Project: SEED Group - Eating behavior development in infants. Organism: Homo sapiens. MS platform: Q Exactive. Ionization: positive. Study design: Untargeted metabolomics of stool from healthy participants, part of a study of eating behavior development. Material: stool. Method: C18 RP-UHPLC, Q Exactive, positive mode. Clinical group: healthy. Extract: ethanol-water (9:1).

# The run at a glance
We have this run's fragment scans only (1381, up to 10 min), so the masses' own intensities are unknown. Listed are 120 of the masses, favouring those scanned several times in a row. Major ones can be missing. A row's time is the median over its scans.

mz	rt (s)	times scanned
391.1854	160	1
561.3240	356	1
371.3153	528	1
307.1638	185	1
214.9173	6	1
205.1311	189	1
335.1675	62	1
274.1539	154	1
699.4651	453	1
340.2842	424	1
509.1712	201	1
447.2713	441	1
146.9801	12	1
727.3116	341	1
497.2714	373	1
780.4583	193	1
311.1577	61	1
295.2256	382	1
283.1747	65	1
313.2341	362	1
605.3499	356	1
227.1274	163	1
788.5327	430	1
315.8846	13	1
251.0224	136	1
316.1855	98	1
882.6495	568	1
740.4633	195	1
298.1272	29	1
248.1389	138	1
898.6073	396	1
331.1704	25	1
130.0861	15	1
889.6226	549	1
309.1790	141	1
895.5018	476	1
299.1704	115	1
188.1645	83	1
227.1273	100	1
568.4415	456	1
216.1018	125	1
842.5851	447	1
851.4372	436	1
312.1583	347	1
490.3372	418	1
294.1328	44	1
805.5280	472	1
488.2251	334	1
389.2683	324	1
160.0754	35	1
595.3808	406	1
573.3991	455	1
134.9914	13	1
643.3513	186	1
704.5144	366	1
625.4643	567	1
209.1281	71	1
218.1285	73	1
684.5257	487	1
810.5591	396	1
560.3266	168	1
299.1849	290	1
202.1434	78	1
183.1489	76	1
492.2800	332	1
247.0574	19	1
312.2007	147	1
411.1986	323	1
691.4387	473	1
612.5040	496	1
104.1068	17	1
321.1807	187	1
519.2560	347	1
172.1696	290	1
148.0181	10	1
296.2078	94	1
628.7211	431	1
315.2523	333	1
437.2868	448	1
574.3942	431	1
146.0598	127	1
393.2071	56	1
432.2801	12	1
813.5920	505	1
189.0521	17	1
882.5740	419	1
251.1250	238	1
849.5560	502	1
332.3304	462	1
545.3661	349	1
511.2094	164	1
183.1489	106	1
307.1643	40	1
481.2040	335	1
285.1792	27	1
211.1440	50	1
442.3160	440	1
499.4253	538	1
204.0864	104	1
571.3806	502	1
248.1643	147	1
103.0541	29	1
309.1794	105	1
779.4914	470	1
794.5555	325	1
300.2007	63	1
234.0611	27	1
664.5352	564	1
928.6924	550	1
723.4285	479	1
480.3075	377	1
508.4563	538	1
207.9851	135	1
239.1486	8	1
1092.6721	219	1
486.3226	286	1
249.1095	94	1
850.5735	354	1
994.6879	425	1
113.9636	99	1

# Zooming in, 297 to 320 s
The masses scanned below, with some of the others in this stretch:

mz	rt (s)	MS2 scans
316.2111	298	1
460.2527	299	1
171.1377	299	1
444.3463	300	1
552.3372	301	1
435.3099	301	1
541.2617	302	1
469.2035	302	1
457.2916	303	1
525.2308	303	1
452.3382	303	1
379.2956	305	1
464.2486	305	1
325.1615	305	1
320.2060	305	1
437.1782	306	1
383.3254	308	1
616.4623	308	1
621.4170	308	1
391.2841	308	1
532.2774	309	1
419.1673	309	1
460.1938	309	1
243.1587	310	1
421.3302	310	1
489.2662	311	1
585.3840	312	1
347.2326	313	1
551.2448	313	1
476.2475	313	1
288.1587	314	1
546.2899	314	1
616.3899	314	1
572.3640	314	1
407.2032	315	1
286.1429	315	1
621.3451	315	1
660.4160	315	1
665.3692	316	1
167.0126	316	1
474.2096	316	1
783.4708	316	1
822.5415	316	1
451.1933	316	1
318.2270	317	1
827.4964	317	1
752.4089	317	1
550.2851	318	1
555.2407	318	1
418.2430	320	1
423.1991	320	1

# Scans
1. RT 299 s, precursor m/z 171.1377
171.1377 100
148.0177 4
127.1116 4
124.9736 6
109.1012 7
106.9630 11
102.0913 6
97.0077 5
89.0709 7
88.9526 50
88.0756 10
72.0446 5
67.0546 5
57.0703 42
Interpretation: The ion is C10H19O2+.

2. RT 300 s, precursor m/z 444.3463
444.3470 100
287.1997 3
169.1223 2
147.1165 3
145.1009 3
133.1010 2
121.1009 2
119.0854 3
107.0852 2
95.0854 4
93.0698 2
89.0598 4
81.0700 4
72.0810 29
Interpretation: The ion is C28H46NO3+.

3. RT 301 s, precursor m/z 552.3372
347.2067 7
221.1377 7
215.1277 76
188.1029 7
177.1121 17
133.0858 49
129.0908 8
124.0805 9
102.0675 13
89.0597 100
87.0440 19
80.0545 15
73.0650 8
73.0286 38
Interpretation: C26H50NO11+; most likely C26H46O11 as [M+NH4]+. No structure assigned.

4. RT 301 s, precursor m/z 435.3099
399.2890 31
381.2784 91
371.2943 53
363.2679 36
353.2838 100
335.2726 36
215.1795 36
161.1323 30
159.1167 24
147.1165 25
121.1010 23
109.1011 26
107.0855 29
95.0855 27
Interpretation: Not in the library, but it fragments like 12-Ketolithocholic acid (CC(CCC(=O)O)C1CCC2C3CCC4CC(O)CCC4(C)C3CC(=O)C12C) offset by +44.0262 = +C2H4O. Likely C26H42O5, observed as [M+H]+. The formula is firmer than the structure.

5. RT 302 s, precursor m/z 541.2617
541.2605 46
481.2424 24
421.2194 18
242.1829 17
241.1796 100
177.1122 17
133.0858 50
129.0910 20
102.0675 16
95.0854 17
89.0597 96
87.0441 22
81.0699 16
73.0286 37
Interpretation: Best ion formula, uncertain: C27H41O11+. This scan alone may not settle the call.

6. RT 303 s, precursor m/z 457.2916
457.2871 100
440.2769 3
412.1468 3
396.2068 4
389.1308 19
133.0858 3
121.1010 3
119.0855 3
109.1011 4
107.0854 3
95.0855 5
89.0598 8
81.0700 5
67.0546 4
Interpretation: Elutes with scan 4, and together they fit one molecule, C26H42O5, as [M+H]+ there and [M+Na]+ here. Going by this scan only: Fragments with one fitting formula: 109.1011 C8H13+, 95.0855 C7H11+, 89.0598 C4H9O2+, 81.0700 C6H9+, 67.0546 C5H7+. Possible markers: 89.0598 (polyethylene glycol unit).

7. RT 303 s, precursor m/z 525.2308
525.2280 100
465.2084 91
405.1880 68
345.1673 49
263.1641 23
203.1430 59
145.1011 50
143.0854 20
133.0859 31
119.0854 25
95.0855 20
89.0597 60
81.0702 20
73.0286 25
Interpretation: C24H38NaO11+; most likely C24H38O11 as [M+Na]+. No structure assigned.

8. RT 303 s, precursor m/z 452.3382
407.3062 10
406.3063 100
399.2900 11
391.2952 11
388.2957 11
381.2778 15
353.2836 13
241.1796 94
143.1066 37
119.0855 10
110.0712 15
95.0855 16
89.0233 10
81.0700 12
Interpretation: Elutes with scan 4, and together they fit one molecule, C26H42O5, as [M+H]+ there and [M+NH4]+ here. The ion is then C26H46NO5+.

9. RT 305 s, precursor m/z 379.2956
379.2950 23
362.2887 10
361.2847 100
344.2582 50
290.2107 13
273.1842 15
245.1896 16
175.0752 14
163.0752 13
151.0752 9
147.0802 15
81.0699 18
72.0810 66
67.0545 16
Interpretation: C22H39N2O3+; most likely C22H38N2O3 as [M+H]+. No structure assigned.

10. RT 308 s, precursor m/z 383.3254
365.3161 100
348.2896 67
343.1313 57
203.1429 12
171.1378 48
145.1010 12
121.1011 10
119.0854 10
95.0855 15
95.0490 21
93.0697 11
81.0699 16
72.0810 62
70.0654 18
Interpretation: Fragments: 365.3161 C22H41N2O2+, 348.2896 C22H38NO2+, 72.0810 C4H10N+. C22H43N2O3+; most likely C22H42N2O3 as [M+H]+. No structure assigned.

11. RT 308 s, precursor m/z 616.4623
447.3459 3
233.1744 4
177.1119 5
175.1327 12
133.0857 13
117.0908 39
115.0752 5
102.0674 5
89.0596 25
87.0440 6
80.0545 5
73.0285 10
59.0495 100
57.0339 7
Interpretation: Likely PPG (10), CC(O)COC(C)COC(C)COC(C)COC(C)COC(C)COC(C)COC(C)COC(C)COC(C)CO (C30H62O11, [M+NH4]+). Class: Organooxygen compounds.
Structure candidates for C30H62O11 [M+NH4]+, most likely first:
  0.78 PPG (10), CC(O)COC(C)COC(C)COC(C)COC(C)COC(C)COC(C)COC(C)COC(C)COC(C)CO
  0.06 CC(O)COC(C)COC(C)COC(C)COC(C)COCC(C)OCC(C)OCC(C)OCC(C)OCC(C)O
  0.16 none of these

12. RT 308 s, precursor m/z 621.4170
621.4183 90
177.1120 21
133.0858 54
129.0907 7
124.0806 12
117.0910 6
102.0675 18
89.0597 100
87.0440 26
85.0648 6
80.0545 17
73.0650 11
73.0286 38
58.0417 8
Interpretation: Elutes with scan 11, and together they fit one molecule, C30H62O11, as [M+NH4]+ there and [M+Na]+ here. That would make the ion C30H62NaO11+.

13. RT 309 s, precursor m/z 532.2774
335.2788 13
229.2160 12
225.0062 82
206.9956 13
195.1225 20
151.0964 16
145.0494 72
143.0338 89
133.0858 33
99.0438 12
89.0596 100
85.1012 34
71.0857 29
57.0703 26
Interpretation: C22H46NO11S+; most likely C22H42O11S as [M+NH4]+. No structure assigned. Class: Fatty Acyls.

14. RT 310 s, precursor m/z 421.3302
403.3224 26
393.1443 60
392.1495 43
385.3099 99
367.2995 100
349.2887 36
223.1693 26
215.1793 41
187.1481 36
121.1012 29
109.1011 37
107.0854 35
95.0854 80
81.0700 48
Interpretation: The ion is C26H45O4+. Class: Steroids and steroid derivatives.

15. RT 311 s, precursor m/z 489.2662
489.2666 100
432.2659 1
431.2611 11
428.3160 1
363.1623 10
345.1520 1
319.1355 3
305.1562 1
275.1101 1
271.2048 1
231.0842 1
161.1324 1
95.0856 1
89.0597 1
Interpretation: Peaks explained: 431.2611 C20H40NaO8+, 363.1623 C14H28NaO9+. C22H42NaO10+; most likely C22H42O10 as [M+Na]+. No structure assigned. Class: Carboxylic acids and derivatives.
Structure candidates for C22H42O10 [M+Na]+, most likely first:
  0.43 CCCCCCCC(=O)OCCOCCOCCOCCOCCOCCOCC(=O)O
  0.28 CCCCC(CC)C(=O)OCCOCCOCCOCCOCCOCCOCC(=O)O
  0.29 none of these

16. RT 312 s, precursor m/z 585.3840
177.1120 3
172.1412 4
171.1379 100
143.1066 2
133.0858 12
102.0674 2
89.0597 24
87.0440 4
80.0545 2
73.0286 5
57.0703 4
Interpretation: [M+H]+ of C28H56O12; best candidate, uncertain: CCCCCCCC(=O)OCCOCCOCCOCCOCCOCCOCCOCCOCCOCCO.
Structure candidates for C28H56O12 [M+H]+, most likely first:
  0.54 CCCCCCCC(=O)OCCOCCOCCOCCOCCOCCOCCOCCOCCOCCO
  0.11 CCCCC(CC)C(=O)OCCOCCOCCOCCOCCOCCOCCOCCOCCOCCO
  0.35 none of these

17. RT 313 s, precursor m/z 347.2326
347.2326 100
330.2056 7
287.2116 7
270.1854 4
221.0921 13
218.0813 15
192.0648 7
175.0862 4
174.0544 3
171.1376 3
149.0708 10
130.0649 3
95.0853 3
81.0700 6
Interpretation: C20H31N2O3+; most likely C20H30N2O3 as [M+H]+. No structure assigned.

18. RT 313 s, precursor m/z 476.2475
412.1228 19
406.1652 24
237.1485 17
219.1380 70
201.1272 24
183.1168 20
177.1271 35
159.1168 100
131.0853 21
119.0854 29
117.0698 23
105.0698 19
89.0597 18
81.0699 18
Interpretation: Fragment formulas: 219.1380 C14H19O2+, 159.1168 C12H15+. C22H38NO10+; most likely C22H34O10 as [M+NH4]+. No structure assigned.

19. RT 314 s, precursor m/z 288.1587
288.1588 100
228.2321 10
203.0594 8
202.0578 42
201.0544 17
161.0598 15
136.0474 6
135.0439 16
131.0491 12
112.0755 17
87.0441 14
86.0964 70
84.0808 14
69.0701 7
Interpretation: C17H22NO3+; most likely C17H21NO3 as [M+H]+. No structure assigned. Class: Benzodioxoles.
Structure candidates for C17H21NO3 [M+H]+, most likely first:
  0.16 5-(1,3-benzodioxol-5-yl)-1-piperidin-1-ylpent-4-en-1-one, O=C(CCC=Cc1ccc2c(c1)OCO2)N1CCCCC1 (in silico)
  0.84 none of these

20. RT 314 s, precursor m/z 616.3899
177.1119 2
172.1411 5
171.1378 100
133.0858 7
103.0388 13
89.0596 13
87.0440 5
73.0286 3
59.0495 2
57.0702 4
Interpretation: Likely CCCCCCCC(=O)OCCOCCOCCOCCOCCOCCOCCOCCOCCOCC(=O)O (C28H54O13, [M+NH4]+).
Structure candidates for C28H54O13 [M+NH4]+, most likely first:
  0.74 CCCCCCCC(=O)OCCOCCOCCOCCOCCOCCOCCOCCOCCOCC(=O)O
  0.04 CCCCC(CC)C(=O)OCCOCCOCCOCCOCCOCCOCCOCCOCCOCC(=O)O
  0.22 none of these

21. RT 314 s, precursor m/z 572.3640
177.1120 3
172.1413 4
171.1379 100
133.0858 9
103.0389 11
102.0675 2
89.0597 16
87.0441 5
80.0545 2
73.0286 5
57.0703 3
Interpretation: Peaks explained: 171.1379 C10H19O2+, 103.0389 C4H7O3+, 89.0597 C4H9O2+. [M+NH4]+ of C26H50O12; best candidate, uncertain: CCCCCCCC(=O)OCCOCCOCCOCCOCCOCCOCCOCCOCC(=O)O. Class: Carboxylic acids and derivatives.
Structure candidates for C26H50O12 [M+NH4]+, most likely first:
  0.66 CCCCCCCC(=O)OCCOCCOCCOCCOCCOCCOCCOCCOCC(=O)O
  0.04 CCCCC(CC)C(=O)OCCOCCOCCOCCOCCOCCOCCOCCOCC(=O)O
  0.30 none of these

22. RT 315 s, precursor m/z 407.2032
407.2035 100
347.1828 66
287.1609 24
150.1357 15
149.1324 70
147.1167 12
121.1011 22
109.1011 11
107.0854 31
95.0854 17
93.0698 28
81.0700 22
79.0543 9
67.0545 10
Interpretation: C20H32NaO7+; most likely C20H32O7 as [M+Na]+. No structure assigned.

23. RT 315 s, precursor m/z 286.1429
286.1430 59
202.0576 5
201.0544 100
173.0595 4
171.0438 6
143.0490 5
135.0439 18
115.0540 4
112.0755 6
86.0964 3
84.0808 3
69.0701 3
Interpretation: Neutral formula C17H19NO3 ([M+H]+); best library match Piperine, SMILES C(C=CC(=O)N1CCCCC1)=Cc1ccc2c(c1)OCO2.

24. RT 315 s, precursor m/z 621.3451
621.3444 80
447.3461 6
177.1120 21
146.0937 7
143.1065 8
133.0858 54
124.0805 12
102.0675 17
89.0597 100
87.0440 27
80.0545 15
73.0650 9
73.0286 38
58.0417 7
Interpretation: Elutes with scan 20, and together they fit one molecule, C28H54O13, as [M+NH4]+ there and [M+Na]+ here. So this ion is probably C28H54NaO13+.
Structure candidates for C28H54O13 [M+Na]+, most likely first:
  0.39 CCCCCCCC(=O)OCCOCCOCCOCCOCCOCCOCCOCCOCCOCC(=O)O
  0.06 CCCCC(CC)C(=O)OCCOCCOCCOCCOCCOCCOCCOCCOCCOCC(=O)O
  0.55 none of these

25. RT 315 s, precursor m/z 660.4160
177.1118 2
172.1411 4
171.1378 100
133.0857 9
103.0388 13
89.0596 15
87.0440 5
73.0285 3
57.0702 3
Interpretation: Likely CCCCCCCC(=O)OCCOCCOCCOCCOCCOCCOCCOCCOCCOCCOCC(=O)O (C30H58O14, [M+NH4]+). Class: Carboxylic acids and derivatives.
Structure candidates for C30H58O14 [M+NH4]+, most likely first:
  0.72 CCCCCCCC(=O)OCCOCCOCCOCCOCCOCCOCCOCCOCCOCCOCC(=O)O
  0.28 none of these

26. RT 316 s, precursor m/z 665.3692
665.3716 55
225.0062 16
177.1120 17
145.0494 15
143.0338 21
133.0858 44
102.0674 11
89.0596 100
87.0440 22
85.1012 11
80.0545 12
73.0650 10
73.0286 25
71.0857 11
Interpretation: Comes out with scan 25, and together they fit one molecule, C30H58O14, as [M+NH4]+ there and [M+Na]+ here. The ion is then C30H58NaO14+.
Structure candidates for C30H58O14 [M+Na]+, most likely first:
  0.28 CCCCCCCC(=O)OCCOCCOCCOCCOCCOCCOCCOCCOCCOCCOCC(=O)O
  0.10 CCCCC(CC)C(=O)OCCOCCOCCOCCOCCOCCOCCOCCOCCOCCOCC(=O)O
  0.62 none of these

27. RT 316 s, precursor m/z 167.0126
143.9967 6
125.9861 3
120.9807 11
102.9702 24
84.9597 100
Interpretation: Likely inorganic or metal-containing ion.

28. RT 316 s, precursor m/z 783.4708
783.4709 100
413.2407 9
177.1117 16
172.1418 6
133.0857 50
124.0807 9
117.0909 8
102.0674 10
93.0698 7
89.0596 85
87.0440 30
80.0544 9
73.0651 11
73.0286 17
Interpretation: [M+Na]+ of C36H72O16; best candidate, uncertain: CCCCCCCC(=O)OCCOCCOCCOCCOCCOCCOCCOCCOCCOCCOCCOCCOCCOCCO. This ion alone may not settle the call.

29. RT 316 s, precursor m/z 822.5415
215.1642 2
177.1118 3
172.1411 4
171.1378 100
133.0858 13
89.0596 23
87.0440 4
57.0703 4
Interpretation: Likely CCCCCCCC(=O)OCCOCCOCCOCCOCCOCCOCCOCCOCCOCCOCCOCCOCCOCCOCCO (C38H76O17, [M+NH4]+). Class: Fatty Acyls.
Structure candidates for C38H76O17 [M+NH4]+, most likely first:
  0.73 CCCCCCCC(=O)OCCOCCOCCOCCOCCOCCOCCOCCOCCOCCOCCOCCOCCOCCOCCO
  0.04 CCCCC(CC)C(=O)OCCOCCOCCOCCOCCOCCOCCOCCOCCOCCOCCOCCOCCOCCOCCO
  0.23 none of these

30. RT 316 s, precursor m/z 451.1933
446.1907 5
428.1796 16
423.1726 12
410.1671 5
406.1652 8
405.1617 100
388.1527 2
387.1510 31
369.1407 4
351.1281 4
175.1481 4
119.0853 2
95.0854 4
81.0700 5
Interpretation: Best ion formula, uncertain: C21H32NaO9+. This ion alone may not settle the call. Some main peaks are unassigned, so the spectrum may be mixed.

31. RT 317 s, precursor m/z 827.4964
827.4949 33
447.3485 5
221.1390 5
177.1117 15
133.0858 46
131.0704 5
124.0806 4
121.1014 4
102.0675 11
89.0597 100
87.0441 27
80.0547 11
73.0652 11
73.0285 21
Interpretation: Comes out with scan 29, and the two masses fit one molecule, C38H76O17, as [M+NH4]+ there and [M+Na]+ here. [M+Na]+ of C38H76O17; best candidate, uncertain: CCCCCCCC(=O)OCCOCCOCCOCCOCCOCCOCCOCCOCCOCCOCCOCCOCCOCCOCCO. Class: Fatty Acyls. This ion alone may not settle the call.

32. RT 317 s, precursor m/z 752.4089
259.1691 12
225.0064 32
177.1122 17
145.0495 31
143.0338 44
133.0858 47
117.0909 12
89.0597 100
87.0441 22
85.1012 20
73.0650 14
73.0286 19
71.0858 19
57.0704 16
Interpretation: Fragments with one fitting formula: 89.0597 C4H9O2+, 87.0441 C4H7O2+, 85.1012 C6H13+, 73.0286 C3H5O2+, 71.0858 C5H11+. Possible markers: 89.0597 (polyethylene glycol unit).

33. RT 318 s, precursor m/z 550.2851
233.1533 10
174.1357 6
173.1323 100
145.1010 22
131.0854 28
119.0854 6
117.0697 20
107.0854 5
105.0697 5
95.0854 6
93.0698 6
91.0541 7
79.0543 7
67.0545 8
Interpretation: Assigned product ions: 233.1533 C15H21O2+, 173.1323 C13H17+, 145.1010 C11H13+, 131.0854 C10H11+, 117.0697 C9H9+, 67.0545 C5H7+. C25H44NO12+; most likely C25H40O12 as [M+NH4]+. No structure assigned.

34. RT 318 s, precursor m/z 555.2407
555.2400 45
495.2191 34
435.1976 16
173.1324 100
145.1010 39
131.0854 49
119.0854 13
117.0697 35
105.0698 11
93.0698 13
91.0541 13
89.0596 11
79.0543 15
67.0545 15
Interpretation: Appears at about the same time as scan 33, and together they fit one molecule, C25H40O12, as [M+NH4]+ there and [M+Na]+ here. The ion is then C25H40NaO12+.

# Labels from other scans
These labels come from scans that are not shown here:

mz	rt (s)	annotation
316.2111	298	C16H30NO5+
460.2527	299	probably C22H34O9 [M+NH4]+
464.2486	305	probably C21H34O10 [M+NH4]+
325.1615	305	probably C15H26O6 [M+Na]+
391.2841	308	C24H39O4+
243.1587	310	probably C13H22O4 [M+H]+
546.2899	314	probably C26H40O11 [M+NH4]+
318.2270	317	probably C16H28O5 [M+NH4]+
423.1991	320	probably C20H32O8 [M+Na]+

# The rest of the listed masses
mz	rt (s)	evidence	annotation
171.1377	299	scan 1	probably C10H19O2+
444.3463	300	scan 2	C28H46NO3+
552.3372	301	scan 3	probably C26H46O11 [M+NH4]+
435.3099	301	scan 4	probably C26H42O5 [M+H]+
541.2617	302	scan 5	tentatively C27H41O11+
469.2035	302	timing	probably [M+Na]+ of the molecule that gives 464.2486 (C21H34O10)
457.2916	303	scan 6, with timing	probably [M+Na]+ of the molecule that gives 435.3099 (C26H42O5)
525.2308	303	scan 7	probably C24H38O11 [M+Na]+
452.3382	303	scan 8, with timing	probably [M+NH4]+ of the molecule that gives 435.3099 (C26H42O5)
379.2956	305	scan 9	probably C22H38N2O3 [M+H]+
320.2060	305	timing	probably [M+NH4]+ of the molecule that gives 325.1615 (C15H26O6)
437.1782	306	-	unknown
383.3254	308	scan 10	probably C22H42N2O3 [M+H]+
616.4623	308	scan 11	likely PPG (10), C30H62O11 [M+NH4]+, usually a lab contaminant
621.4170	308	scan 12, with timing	probably [M+Na]+ of the molecule that gives 616.4623 (likely PPG (10)), usually a lab contaminant
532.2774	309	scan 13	probably C22H42O11S [M+NH4]+
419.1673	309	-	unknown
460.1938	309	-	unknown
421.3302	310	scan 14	C26H45O4+
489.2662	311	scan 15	probably C22H42O10 [M+Na]+
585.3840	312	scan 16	tentatively CCCCCCCC(=O)OCCOCCOCCOCCOCCOCCOCCOCCOCCOCCO, C28H56O12 [M+H]+, usually a lab contaminant
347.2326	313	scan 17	probably C20H30N2O3 [M+H]+
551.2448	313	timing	probably [M+Na]+ of the molecule that gives 546.2899 (C26H40O11)
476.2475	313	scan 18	probably C22H34O10 [M+NH4]+
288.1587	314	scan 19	probably C17H21NO3 [M+H]+
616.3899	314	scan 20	likely CCCCCCCC(=O)OCCOCCOCCOCCOCCOCCOCCOCCOCCOCC(=O)O, C28H54O13 [M+NH4]+, usually a lab contaminant
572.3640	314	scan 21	tentatively CCCCCCCC(=O)OCCOCCOCCOCCOCCOCCOCCOCCOCC(=O)O, C26H50O12 [M+NH4]+, usually a lab contaminant
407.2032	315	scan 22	probably C20H32O7 [M+Na]+
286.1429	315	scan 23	putatively Piperine, C17H19NO3 [M+H]+
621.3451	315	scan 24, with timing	probably [M+Na]+ of the molecule that gives 616.3899 (C28H54O13), usually a lab contaminant
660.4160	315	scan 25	likely CCCCCCCC(=O)OCCOCCOCCOCCOCCOCCOCCOCCOCCOCCOCC(=O)O, C30H58O14 [M+NH4]+, usually a lab contaminant
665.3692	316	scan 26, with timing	probably [M+Na]+ of the molecule that gives 660.4160 (C30H58O14), usually a lab contaminant
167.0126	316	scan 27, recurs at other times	probably an inorganic or metal-containing ion (perhaps background, or a peak's tail)
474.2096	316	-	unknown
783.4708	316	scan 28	tentatively CCCCCCCC(=O)OCCOCCOCCOCCOCCOCCOCCOCCOCCOCCOCCOCCOCCOCCO, C36H72O16 [M+Na]+, usually a lab contaminant
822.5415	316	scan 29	likely CCCCCCCC(=O)OCCOCCOCCOCCOCCOCCOCCOCCOCCOCCOCCOCCOCCOCCOCCO, C38H76O17 [M+NH4]+, usually a lab contaminant
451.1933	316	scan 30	tentatively C21H32NaO9+ (the spectrum may be mixed)
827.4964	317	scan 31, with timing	probably [M+Na]+ of the molecule that gives 822.5415 (C38H76O17), usually a lab contaminant
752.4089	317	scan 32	unknown
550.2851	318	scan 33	probably C25H40O12 [M+NH4]+
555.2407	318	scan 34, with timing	probably [M+Na]+ of the molecule that gives 550.2851 (C25H40O12)
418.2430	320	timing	probably [M+NH4]+ of the molecule that gives 423.1991 (C20H32O8)

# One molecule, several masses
- At 301 s, 3 masses probably come from one molecule, C26H42O5: 435.3099 [M+H]+, 457.2916 [M+Na]+ and 452.3382 [M+NH4]+.
- At 305 s, 2 masses probably come from one molecule, C21H34O10: 464.2486 [M+NH4]+ and 469.2035 [M+Na]+.
- At 305 s, 2 masses probably come from one molecule, C15H26O6: 325.1615 [M+Na]+ and 320.2060 [M+NH4]+.
- At 308 s, 2 masses probably come from one molecule, likely PPG (10) (C30H62O11), usually a lab contaminant: 616.4623 [M+NH4]+ and 621.4170 [M+Na]+.
- At 314 s, 2 masses probably come from one molecule, C26H40O11: 546.2899 [M+NH4]+ and 551.2448 [M+Na]+.
- At 314 s, 2 masses probably come from one molecule, likely CCCCCCCC(=O)OCCOCCOCCOCCOCCOCCOCCOCCOCCOCC(=O)O (C28H54O13), usually a lab contaminant: 616.3899 [M+NH4]+ and 621.3451 [M+Na]+.
- At 315 s, 2 masses probably come from one molecule, likely CCCCCCCC(=O)OCCOCCOCCOCCOCCOCCOCCOCCOCCOCCOCC(=O)O (C30H58O14), usually a lab contaminant: 660.4160 [M+NH4]+ and 665.3692 [M+Na]+.
- At 316 s, 2 masses probably come from one molecule, likely CCCCCCCC(=O)OCCOCCOCCOCCOCCOCCOCCOCCOCCOCCOCCOCCOCCOCCOCCO (C38H76O17), usually a lab contaminant: 822.5415 [M+NH4]+ and 827.4964 [M+Na]+.
- At 318 s, 2 masses probably come from one molecule, C25H40O12: 550.2851 [M+NH4]+ and 555.2407 [M+Na]+.
- At 320 s, 2 masses probably come from one molecule, C20H32O8: 423.1991 [M+Na]+ and 418.2430 [M+NH4]+.